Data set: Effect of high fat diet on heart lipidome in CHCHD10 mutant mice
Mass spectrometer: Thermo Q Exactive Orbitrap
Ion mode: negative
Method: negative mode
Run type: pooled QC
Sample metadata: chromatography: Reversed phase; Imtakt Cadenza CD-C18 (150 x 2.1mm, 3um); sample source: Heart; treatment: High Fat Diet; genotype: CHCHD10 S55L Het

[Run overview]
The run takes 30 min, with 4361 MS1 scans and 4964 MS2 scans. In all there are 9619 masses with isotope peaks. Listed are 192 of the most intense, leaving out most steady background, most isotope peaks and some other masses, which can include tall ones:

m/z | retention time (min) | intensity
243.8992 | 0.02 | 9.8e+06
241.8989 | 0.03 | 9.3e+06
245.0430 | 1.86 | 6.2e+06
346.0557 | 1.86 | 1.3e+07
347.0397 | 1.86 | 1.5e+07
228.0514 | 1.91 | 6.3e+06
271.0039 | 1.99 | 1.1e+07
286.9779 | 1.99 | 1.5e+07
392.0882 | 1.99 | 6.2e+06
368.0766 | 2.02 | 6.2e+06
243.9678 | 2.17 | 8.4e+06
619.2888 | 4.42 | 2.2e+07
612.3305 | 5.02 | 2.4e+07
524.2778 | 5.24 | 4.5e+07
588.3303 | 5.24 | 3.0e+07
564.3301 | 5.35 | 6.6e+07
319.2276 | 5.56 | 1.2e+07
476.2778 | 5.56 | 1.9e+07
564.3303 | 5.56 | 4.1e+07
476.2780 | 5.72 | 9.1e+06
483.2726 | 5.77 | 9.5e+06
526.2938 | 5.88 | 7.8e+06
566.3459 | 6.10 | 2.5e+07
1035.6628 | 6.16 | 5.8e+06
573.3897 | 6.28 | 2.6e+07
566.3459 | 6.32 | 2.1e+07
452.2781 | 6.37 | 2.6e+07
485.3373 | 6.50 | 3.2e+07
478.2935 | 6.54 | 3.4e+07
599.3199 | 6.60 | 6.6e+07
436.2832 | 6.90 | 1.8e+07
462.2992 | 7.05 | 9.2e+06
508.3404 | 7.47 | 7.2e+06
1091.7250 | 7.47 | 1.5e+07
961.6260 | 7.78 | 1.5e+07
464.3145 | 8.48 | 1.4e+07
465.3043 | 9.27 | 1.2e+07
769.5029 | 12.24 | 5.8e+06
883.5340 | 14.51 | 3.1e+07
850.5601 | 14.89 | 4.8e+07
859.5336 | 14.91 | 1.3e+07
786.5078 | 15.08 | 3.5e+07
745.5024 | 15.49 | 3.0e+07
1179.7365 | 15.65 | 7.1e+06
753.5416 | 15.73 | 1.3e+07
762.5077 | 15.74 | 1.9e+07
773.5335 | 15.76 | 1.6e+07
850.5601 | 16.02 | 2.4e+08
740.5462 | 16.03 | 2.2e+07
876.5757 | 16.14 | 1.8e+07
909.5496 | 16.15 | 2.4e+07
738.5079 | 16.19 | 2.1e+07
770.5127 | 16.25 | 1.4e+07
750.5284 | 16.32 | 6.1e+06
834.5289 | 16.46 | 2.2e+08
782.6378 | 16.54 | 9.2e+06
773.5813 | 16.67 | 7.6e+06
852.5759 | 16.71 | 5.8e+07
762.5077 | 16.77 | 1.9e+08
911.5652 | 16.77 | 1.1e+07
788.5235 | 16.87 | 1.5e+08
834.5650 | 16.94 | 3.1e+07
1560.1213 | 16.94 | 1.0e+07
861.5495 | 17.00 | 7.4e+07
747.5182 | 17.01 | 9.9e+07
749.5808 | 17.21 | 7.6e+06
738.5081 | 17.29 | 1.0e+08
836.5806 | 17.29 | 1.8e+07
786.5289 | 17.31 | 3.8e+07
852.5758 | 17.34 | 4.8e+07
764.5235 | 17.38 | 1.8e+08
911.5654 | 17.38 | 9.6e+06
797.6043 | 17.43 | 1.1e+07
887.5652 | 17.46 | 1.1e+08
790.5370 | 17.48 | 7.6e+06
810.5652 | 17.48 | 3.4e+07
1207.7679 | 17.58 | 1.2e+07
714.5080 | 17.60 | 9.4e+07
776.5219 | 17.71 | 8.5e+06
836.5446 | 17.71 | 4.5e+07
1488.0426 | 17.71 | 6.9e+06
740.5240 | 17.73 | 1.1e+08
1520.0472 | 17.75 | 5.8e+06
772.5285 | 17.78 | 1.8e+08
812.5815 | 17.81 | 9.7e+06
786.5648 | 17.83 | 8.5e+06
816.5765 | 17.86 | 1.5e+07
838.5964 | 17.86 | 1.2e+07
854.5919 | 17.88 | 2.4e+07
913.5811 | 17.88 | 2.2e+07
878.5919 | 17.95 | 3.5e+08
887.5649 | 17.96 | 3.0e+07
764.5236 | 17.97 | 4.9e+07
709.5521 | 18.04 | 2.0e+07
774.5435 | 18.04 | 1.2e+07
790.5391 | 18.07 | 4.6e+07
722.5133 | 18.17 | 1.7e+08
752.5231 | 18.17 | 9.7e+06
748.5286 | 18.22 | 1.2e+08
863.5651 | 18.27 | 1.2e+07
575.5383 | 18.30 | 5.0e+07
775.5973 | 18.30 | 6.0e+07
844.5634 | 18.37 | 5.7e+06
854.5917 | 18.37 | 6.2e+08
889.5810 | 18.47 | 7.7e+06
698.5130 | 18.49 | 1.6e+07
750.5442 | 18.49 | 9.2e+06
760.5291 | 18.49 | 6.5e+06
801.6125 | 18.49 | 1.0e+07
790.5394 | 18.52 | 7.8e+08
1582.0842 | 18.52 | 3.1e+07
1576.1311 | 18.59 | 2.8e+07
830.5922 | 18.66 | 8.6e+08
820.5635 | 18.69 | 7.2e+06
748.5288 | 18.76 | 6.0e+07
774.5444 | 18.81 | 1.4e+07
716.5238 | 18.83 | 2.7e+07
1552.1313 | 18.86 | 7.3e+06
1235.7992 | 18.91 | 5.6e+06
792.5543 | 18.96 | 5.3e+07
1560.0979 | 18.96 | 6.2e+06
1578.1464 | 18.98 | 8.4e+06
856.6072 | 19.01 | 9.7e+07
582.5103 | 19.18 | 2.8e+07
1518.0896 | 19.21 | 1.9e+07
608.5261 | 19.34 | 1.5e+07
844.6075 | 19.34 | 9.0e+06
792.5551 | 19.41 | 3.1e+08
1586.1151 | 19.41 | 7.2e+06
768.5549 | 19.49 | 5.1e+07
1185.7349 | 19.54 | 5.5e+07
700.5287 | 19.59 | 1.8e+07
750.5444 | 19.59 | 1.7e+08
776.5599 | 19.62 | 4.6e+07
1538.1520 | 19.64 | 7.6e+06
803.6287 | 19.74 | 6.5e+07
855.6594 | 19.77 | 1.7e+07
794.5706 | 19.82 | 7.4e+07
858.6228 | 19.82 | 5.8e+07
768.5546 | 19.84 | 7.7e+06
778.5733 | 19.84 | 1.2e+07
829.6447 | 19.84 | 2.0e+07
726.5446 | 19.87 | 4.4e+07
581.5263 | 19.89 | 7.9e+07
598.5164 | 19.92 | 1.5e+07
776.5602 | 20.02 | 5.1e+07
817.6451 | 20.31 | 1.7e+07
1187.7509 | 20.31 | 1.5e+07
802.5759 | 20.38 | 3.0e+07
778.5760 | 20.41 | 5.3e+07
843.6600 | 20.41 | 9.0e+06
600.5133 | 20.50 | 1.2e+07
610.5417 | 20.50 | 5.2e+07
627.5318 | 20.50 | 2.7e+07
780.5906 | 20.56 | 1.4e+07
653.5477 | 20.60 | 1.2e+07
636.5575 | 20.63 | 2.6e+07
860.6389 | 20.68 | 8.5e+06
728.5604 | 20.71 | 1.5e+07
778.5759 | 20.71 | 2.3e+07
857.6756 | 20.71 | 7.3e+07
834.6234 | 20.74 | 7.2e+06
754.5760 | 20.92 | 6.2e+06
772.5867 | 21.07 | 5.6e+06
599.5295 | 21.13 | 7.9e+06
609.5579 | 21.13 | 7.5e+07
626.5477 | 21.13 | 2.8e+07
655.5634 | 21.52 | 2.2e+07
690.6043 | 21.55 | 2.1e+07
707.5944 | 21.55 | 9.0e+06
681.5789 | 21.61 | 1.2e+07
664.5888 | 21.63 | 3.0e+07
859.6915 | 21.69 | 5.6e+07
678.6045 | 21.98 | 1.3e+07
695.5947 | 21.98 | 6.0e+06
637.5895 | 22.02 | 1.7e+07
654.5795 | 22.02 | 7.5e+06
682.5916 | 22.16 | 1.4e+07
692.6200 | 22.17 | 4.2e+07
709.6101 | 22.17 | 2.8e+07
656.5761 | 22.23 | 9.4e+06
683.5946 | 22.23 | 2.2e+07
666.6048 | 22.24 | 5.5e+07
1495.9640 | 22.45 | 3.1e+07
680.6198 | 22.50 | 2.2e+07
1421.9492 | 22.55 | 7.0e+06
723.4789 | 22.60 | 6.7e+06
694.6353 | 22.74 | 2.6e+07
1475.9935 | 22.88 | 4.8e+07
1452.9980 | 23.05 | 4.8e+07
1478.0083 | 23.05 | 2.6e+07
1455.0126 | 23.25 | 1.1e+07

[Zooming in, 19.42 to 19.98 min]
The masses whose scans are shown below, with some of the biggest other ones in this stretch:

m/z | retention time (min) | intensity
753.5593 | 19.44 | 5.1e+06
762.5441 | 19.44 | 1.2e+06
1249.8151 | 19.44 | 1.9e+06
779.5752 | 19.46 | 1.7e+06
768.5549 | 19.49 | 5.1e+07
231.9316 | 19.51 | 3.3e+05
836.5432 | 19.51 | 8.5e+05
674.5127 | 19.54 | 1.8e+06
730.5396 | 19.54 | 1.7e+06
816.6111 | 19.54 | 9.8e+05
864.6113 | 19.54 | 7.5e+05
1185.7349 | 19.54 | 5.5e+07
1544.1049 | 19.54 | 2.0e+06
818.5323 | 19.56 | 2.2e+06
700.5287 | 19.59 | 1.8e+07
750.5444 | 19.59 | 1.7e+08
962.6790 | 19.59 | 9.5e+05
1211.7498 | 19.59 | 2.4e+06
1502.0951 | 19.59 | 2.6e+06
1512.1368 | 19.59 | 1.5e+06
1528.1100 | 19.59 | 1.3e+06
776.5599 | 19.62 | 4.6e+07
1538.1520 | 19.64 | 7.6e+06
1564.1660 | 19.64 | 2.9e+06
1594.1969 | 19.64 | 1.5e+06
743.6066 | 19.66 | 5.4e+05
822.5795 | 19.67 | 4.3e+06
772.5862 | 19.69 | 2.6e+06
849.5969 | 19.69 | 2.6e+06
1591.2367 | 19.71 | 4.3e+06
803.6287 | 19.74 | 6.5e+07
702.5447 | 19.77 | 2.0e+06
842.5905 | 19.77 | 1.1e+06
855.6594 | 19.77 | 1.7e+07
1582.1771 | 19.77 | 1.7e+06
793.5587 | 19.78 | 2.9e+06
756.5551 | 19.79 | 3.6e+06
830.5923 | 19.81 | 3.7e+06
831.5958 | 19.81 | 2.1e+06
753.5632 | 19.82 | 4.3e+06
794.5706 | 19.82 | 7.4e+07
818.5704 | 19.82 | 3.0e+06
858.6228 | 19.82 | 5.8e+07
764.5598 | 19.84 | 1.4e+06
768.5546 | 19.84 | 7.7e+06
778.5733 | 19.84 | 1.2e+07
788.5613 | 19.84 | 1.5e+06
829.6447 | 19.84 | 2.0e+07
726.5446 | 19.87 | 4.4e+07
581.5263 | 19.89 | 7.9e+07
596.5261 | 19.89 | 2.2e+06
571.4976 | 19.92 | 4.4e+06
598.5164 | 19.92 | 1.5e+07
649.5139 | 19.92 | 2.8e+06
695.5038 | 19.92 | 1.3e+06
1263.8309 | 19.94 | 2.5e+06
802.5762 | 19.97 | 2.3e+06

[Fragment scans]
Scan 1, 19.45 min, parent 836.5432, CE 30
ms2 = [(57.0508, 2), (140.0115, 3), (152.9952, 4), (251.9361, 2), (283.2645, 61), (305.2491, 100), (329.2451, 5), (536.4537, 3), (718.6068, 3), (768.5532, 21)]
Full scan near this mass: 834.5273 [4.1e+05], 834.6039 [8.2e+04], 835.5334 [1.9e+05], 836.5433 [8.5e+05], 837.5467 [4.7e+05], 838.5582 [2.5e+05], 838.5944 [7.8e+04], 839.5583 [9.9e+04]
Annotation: Best ion formula, uncertain: C46H79NO10P-. Another ion of the same compound would help confirm this.
Peaks:
283.2645 C18H35O2-
305.2491 C20H33O2-

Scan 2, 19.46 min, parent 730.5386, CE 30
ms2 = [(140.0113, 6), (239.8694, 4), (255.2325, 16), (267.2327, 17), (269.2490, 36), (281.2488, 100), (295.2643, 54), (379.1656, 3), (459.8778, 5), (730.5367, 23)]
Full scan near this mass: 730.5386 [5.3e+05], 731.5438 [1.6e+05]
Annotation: PE 35:1, C40H78NO8P, [M-H]-; phosphatidylethanolamine by its class-specific fragments.
Peaks:
140.0113 C2H7NO4P-
255.2325 C16H31O2-
267.2327 C17H31O2-
269.2490 C17H33O2-
281.2488 C18H33O2-
295.2643 C19H35O2-
730.5367 C40H77NO8P- precursor

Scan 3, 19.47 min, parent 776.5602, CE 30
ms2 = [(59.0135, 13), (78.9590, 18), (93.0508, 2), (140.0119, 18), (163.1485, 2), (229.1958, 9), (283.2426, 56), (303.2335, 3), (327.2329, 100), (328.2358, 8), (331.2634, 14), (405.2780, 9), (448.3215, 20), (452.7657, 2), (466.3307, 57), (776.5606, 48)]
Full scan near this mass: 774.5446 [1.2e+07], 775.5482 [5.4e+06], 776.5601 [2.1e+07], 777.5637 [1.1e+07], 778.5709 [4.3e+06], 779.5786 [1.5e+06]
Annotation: [M-H]- of C45H80NO7P. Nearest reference: PE O-40:6; the fit is partial. Belongs to ether phosphatidylethanolamine.
Peaks:
229.1958 C17H25-
283.2426 C21H31-
327.2329 C22H31O2-
331.2634 C22H35O2-
466.3307 C23H49NO6P-
776.5606 C45H79NO7P- precursor

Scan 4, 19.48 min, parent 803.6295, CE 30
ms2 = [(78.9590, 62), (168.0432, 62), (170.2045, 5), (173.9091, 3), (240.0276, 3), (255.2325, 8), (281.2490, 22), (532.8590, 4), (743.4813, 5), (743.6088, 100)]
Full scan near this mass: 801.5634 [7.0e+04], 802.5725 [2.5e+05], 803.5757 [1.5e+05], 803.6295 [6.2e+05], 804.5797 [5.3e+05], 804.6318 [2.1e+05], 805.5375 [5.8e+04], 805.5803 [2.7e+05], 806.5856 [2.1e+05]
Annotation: Fragments are those of a sphingomyelin. Mass fits SM 38:1;O2, C43H87N2O6P, as [M+HCOO]-.
Peaks:
78.9590 O3P-
168.0432 C4H11NO4P-
255.2325 C16H31O2-
281.2490 C18H33O2-
743.6088 C42H84N2O6P- (loss of C2H4O2)

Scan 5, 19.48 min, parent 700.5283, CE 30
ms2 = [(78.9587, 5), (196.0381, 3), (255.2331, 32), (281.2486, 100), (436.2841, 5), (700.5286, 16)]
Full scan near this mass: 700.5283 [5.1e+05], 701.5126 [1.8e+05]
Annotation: C39H75NO7P-; most likely C39H76NO7P as [M-H]-. No structure assigned. Class: Glycerophospholipids.
Peaks:
78.9587 O3P-
255.2331 C16H31O2-
281.2486 C18H33O2-
436.2841 C21H43NO6P-
700.5286 C39H75NO7P- precursor

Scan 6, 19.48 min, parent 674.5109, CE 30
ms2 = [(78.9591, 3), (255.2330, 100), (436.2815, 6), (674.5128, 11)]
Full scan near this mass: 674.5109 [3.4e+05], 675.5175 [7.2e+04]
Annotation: C37H73NO7P-; most likely C37H74NO7P as [M-H]-. No structure assigned. Class: Glycerophospholipids.
Peaks:
255.2330 C16H31O2-
674.5128 C37H73NO7P- precursor

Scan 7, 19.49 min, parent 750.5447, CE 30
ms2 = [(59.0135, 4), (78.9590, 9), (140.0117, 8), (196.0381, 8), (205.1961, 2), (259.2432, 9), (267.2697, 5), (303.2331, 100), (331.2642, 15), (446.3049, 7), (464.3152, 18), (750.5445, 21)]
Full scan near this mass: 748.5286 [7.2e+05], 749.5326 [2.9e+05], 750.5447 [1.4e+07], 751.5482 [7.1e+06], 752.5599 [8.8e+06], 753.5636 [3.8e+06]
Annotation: Ion formula C43H77NO7P-; adduct and structure open. Class: Glycerophospholipids.
Peaks:
78.9590 O3P-
140.0117 C2H7NO4P-
196.0381 C5H11NO5P-
259.2432 C19H31-
267.2697 C18H35O-
303.2331 C20H31O2-
331.2642 C22H35O2-
446.3049 C23H45NO5P-
464.3152 C23H47NO6P-
750.5445 C43H77NO7P- precursor

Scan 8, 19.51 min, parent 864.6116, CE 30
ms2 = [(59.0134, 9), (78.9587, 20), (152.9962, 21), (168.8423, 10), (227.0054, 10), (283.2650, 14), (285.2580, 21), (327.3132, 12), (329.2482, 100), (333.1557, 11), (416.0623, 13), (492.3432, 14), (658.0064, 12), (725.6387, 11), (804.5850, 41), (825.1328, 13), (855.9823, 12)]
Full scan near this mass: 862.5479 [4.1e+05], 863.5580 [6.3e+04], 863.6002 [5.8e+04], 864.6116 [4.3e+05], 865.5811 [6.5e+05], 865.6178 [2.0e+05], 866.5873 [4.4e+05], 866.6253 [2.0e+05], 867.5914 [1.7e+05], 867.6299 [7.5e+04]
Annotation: C49H87NO9P-; most likely C48H86NO7P as [M+HCOO]-. No structure assigned. Class: Glycerophospholipids.
Peaks:
59.0134 C2H3O2-
78.9587 O3P-
152.9962 C3H6O5P-
283.2650 C18H35O2-
285.2580 C21H33-
329.2482 C22H33O2-

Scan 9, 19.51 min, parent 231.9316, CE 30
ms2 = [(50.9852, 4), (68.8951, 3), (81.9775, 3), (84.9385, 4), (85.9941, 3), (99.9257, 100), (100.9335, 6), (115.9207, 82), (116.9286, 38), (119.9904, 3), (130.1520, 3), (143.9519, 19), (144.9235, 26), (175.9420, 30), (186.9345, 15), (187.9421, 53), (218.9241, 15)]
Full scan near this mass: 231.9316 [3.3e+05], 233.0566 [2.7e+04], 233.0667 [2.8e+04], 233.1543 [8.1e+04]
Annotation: Likely inorganic or metal-containing ion.

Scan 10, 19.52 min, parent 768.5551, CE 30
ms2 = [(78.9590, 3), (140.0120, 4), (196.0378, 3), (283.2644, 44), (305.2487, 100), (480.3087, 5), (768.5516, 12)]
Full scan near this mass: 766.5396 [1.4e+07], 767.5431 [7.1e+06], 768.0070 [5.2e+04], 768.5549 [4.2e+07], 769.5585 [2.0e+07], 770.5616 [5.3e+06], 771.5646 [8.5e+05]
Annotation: Fragments are those of a phosphatidylethanolamine. Mass fits PE 18:0_20:3, C43H80NO8P, as [M-H]-.
Peaks:
140.0120 C2H7NO4P-
283.2644 C18H35O2-
305.2487 C20H33O2-
480.3087 C23H47NO7P-
768.5516 C43H79NO8P- precursor

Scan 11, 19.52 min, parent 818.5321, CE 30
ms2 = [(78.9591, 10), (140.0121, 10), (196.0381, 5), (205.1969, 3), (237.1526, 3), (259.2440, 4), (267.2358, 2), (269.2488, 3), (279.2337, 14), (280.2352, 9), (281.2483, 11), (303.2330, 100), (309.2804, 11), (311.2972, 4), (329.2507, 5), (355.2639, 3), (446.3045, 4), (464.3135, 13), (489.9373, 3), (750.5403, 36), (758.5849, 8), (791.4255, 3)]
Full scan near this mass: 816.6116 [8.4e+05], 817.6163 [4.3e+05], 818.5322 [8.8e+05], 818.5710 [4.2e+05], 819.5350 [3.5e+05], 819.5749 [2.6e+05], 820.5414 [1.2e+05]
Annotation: Appears at about the same time as scan 7, and the two masses fit one molecule, C43H78NO7P, as [M-H]- there and [M-H+HCOONa]- here. Lipid PE O-38:5 (C43H78NO7P, [M-H+HCOONa]-); chains and positions are not fixed. Another ion of the same compound would help confirm this.
Peaks:
78.9591 O3P-
259.2440 C19H31-
279.2337 C18H31O2-
281.2483 C18H33O2-
303.2330 C20H31O2-
309.2804 C20H37O2-

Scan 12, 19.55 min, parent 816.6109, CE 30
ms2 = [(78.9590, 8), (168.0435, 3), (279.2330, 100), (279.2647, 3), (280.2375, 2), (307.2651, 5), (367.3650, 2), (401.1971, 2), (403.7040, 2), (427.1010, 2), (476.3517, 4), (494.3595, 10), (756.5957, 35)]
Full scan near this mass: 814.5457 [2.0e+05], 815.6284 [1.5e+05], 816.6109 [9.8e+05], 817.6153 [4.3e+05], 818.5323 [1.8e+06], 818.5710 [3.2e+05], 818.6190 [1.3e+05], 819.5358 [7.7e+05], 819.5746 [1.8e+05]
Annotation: C45H87NO9P-; most likely C44H86NO7P as [M+HCOO]-. No structure assigned. Class: Glycerophospholipids.
Peaks:
78.9590 O3P-
279.2330 C18H31O2-
307.2651 C20H35O2-

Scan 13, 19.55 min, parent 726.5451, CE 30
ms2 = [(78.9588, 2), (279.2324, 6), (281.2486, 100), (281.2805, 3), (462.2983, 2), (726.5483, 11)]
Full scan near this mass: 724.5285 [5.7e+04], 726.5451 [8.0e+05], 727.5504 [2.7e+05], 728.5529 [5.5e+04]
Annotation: Lipid PE O-36:3 (C41H78NO7P, [M-H]-); chains and positions are not fixed.
Peaks:
279.2324 C18H31O2-
281.2486 C18H33O2-
726.5483 C41H77NO7P- precursor

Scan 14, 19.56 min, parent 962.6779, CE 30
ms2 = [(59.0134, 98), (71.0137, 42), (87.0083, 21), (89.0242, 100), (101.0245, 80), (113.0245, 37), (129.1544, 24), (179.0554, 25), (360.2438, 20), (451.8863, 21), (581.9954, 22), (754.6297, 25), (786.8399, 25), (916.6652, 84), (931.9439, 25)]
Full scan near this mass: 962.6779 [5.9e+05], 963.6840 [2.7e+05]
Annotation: Probably Hex2Cer 38:1;O2, C50H95NO13, as [M+HCOO]-.
Peaks:
59.0134 C2H3O2-
71.0137 C3H3O2-
87.0083 C3H3O3-
89.0242 C3H5O3-
101.0245 C4H5O3-
113.0245 C5H5O3-
179.0554 C6H11O6-

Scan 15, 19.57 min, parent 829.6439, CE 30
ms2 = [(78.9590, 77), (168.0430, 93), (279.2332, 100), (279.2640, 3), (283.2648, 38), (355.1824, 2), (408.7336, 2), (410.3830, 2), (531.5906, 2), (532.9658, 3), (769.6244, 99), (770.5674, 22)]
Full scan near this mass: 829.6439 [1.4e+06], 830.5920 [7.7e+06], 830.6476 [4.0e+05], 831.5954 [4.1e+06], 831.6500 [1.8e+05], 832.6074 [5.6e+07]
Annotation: sphingomyelin; SM 40:2;O2; C45H89N2O6P; [M+HCOO]-.
Peaks:
78.9590 O3P-
168.0430 C4H11NO4P-
279.2332 C18H31O2-
283.2648 C18H35O2-
769.6244 C44H86N2O6P- (loss of C2H4O2)

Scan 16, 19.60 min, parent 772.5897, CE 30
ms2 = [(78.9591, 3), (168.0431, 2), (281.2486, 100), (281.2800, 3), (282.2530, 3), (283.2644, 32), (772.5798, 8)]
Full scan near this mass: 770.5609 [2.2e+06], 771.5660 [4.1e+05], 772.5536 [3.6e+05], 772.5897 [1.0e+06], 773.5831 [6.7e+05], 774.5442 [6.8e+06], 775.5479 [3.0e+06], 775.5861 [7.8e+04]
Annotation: Ion formula C43H83NO8P-; adduct and structure open. Class: Glycerophospholipids.
Peaks:
281.2486 C18H33O2-
283.2644 C18H35O2-
772.5798 C43H83NO8P- precursor

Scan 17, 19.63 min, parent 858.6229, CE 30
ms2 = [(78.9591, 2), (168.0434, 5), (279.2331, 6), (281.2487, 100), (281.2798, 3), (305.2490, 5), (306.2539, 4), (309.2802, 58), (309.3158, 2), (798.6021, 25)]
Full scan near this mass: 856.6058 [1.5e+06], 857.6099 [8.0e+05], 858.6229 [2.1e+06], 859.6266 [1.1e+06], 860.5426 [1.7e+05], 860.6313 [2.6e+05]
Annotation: The fragments point to phosphatidylcholine: PC 18:1_20:1, C46H88NO8P, [M+HCOO]-.
Peaks:
168.0434 C4H11NO4P-
279.2331 C18H31O2-
281.2487 C18H33O2-
305.2490 C20H33O2-
309.2802 C20H37O2-
798.6021 C45H85NO8P- (loss of C2H4O2)

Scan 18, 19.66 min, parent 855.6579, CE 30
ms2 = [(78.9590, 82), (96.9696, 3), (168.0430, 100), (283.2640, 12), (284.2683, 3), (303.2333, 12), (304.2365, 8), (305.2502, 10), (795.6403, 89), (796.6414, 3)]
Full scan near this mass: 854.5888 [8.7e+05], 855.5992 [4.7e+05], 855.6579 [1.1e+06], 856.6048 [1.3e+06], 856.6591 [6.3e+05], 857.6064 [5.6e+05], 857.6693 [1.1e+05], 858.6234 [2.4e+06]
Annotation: sphingomyelin; SM 42:3;O2; C47H91N2O6P; [M+HCOO]-.
Peaks:
78.9590 O3P-
168.0430 C4H11NO4P-
283.2640 C18H35O2-
303.2333 C20H31O2-
795.6403 C46H88N2O6P- (loss of C2H4O2)

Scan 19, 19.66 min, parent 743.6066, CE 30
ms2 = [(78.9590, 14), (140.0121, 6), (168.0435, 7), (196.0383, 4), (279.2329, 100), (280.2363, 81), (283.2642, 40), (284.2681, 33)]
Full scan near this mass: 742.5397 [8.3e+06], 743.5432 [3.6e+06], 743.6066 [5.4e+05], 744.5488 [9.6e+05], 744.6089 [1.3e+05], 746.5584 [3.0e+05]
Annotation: Best ion formula, uncertain: C42H84N2O6P-. Another ion of the same compound would help confirm this. The spectrum may be mixed.
Peaks:
78.9590 O3P-
140.0121 C2H7NO4P-
168.0435 C4H11NO4P-
196.0383 C5H11NO5P-
279.2329 C18H31O2-
283.2642 C18H35O2-

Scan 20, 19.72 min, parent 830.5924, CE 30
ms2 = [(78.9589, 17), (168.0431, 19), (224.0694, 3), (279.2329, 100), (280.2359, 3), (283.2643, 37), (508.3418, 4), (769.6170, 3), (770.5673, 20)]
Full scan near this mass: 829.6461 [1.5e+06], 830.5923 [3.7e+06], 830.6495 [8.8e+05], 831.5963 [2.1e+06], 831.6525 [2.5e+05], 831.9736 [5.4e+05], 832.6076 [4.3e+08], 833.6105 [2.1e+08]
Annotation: The fragments point to phosphatidylcholine: PC 18:0_18:2, C44H84NO8P, [M+HCOO]-.
Peaks:
78.9589 O3P-
168.0431 C4H11NO4P-
279.2329 C18H31O2-
283.2643 C18H35O2-

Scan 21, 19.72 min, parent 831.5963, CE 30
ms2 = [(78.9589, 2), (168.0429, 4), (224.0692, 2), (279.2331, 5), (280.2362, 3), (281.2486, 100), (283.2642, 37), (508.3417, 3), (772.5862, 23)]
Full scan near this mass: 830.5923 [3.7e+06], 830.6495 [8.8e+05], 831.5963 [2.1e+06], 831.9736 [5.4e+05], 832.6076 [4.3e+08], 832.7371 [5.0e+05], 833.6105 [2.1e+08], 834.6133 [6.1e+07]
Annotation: Probably PC 36:2, C44H84NO8P, as [M+HCOO]-. What was isolated is the M+1 isotope of that ion.

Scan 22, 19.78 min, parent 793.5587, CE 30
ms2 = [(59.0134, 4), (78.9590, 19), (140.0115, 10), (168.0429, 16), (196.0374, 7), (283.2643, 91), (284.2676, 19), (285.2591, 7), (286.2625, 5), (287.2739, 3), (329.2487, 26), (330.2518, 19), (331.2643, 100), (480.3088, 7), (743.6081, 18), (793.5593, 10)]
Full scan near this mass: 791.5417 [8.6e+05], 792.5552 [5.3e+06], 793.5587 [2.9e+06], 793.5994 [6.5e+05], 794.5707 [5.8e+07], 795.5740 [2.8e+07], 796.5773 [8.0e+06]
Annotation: Lipid PE 40:5 (C45H80NO8P, [M-H]-); chains and positions are not fixed. What was isolated is the M+1 isotope of that ion.

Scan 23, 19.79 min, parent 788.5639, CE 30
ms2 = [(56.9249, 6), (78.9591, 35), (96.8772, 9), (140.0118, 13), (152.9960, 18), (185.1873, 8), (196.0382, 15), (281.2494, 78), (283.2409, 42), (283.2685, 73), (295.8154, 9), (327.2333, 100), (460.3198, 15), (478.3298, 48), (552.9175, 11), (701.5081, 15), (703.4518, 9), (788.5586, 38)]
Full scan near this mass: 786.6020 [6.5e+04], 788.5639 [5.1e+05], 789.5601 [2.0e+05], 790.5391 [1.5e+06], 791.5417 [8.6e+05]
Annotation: Best ion formula, uncertain: C46H79NO7P-.
Peaks:
78.9591 O3P-
140.0118 C2H7NO4P-
152.9960 C3H6O5P-
196.0382 C5H11NO5P-
281.2494 C18H33O2-
327.2333 C22H31O2-
460.3198 C24H47NO5P-
478.3298 C24H49NO6P-
788.5586 C46H79NO7P- precursor

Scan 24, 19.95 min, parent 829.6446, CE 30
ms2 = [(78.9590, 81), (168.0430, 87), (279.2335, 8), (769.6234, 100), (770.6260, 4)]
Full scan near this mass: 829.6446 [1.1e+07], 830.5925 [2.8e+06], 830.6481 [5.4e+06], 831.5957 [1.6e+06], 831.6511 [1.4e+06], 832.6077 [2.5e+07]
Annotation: sphingomyelin; SM 40:2;O2; C45H89N2O6P; [M+HCOO]-.
Peaks:
78.9590 O3P-
168.0430 C4H11NO4P-
279.2335 C18H31O2-
769.6234 C44H86N2O6P- (loss of C2H4O2)

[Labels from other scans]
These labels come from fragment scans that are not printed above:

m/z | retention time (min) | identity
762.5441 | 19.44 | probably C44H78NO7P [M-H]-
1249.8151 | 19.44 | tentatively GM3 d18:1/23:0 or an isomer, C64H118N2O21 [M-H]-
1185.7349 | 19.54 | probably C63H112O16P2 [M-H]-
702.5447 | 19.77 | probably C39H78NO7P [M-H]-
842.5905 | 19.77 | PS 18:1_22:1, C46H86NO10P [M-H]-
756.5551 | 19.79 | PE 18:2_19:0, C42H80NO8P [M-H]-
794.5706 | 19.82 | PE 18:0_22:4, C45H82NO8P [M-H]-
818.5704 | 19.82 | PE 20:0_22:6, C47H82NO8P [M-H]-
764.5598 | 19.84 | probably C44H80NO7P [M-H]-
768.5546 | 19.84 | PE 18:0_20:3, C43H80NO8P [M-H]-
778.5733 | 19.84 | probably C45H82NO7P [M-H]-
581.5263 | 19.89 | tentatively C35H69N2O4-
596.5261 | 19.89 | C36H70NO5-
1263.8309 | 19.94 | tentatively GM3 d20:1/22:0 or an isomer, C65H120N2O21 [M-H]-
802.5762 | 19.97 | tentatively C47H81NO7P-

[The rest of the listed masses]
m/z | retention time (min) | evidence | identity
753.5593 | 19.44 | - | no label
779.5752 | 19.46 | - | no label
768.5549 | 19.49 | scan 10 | PE 18:0_20:3, C43H80NO8P [M-H]-
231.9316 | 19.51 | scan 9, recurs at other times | probably an inorganic or metal-containing ion (perhaps background, or a peak's tail)
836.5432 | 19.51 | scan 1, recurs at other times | tentatively C46H79NO10P- (perhaps background, or a peak's tail)
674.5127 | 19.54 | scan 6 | probably C37H74NO7P [M-H]-
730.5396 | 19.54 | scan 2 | PE 35:1, C40H78NO8P [M-H]-
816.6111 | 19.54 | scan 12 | probably C44H86NO7P [M+HCOO]-
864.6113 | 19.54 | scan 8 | probably C48H86NO7P [M+HCOO]-
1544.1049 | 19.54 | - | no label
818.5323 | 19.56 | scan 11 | likely PE O-38:5, C43H78NO7P [M-H+HCOONa]-
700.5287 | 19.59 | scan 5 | probably C39H76NO7P [M-H]-
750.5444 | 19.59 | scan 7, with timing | probably [M-H]- of the molecule that gives 818.5323 (likely PE O-38:5)
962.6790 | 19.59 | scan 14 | likely Hex2Cer 38:1;O2, C50H95NO13 [M+HCOO]-
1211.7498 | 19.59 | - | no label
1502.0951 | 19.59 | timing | probably [2M-H]- of the molecule that gives 818.5323 (likely PE O-38:5)
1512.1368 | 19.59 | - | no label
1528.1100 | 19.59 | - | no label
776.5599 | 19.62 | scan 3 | tentatively PE O-40:6 or an isomer, C45H80NO7P [M-H]-
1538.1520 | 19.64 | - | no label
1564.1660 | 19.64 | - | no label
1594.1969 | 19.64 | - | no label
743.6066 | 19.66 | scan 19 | tentatively C42H84N2O6P- (the spectrum may be mixed)
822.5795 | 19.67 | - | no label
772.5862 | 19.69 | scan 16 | C43H83NO8P-
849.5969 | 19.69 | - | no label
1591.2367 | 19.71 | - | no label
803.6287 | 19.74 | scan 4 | SM 38:1;O2, C43H87N2O6P [M+HCOO]-
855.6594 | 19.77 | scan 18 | SM 42:3;O2, C47H91N2O6P [M+HCOO]-
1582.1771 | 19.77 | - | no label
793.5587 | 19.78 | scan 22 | perhaps an isotope peak of C45H79NO8P-
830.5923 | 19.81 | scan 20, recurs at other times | PC 18:0_18:2, C44H84NO8P [M+HCOO]- (perhaps background, or a peak's tail)
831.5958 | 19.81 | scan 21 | perhaps an isotope peak of C45H85NO10P-
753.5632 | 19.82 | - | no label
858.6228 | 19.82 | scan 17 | PC 18:1_20:1, C46H88NO8P [M+HCOO]-
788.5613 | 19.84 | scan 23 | tentatively C46H79NO7P-
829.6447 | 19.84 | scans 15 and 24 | SM 40:2;O2, C45H89N2O6P [M+HCOO]-
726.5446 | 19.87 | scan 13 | PE O-36:3, C41H78NO7P [M-H]-
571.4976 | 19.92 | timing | probably [M+Cl]- of the molecule that gives 581.5263 (tentatively C34H68N2O2)
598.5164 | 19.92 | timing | probably [M+NO3]- of the molecule that gives 581.5263 (tentatively C34H68N2O2)
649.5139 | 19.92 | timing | probably [M+HCOO+HCOONa]- of the molecule that gives 581.5263 (tentatively C34H68N2O2)
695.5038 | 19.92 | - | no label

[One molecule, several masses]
- At 19.56 min, 3 masses probably come from one molecule, likely PE O-38:5 (C43H78NO7P): 818.5323 [M-H+HCOONa]-, 750.5444 [M-H]- and 1502.0951 [2M-H]-.
- At 19.89 min, 4 masses probably come from one molecule, C34H68N2O2: 581.5263 [M+HCOO]-, 571.4976 [M+Cl]-, 598.5164 [M+NO3]- and 649.5139 [M+HCOO+HCOONa]-.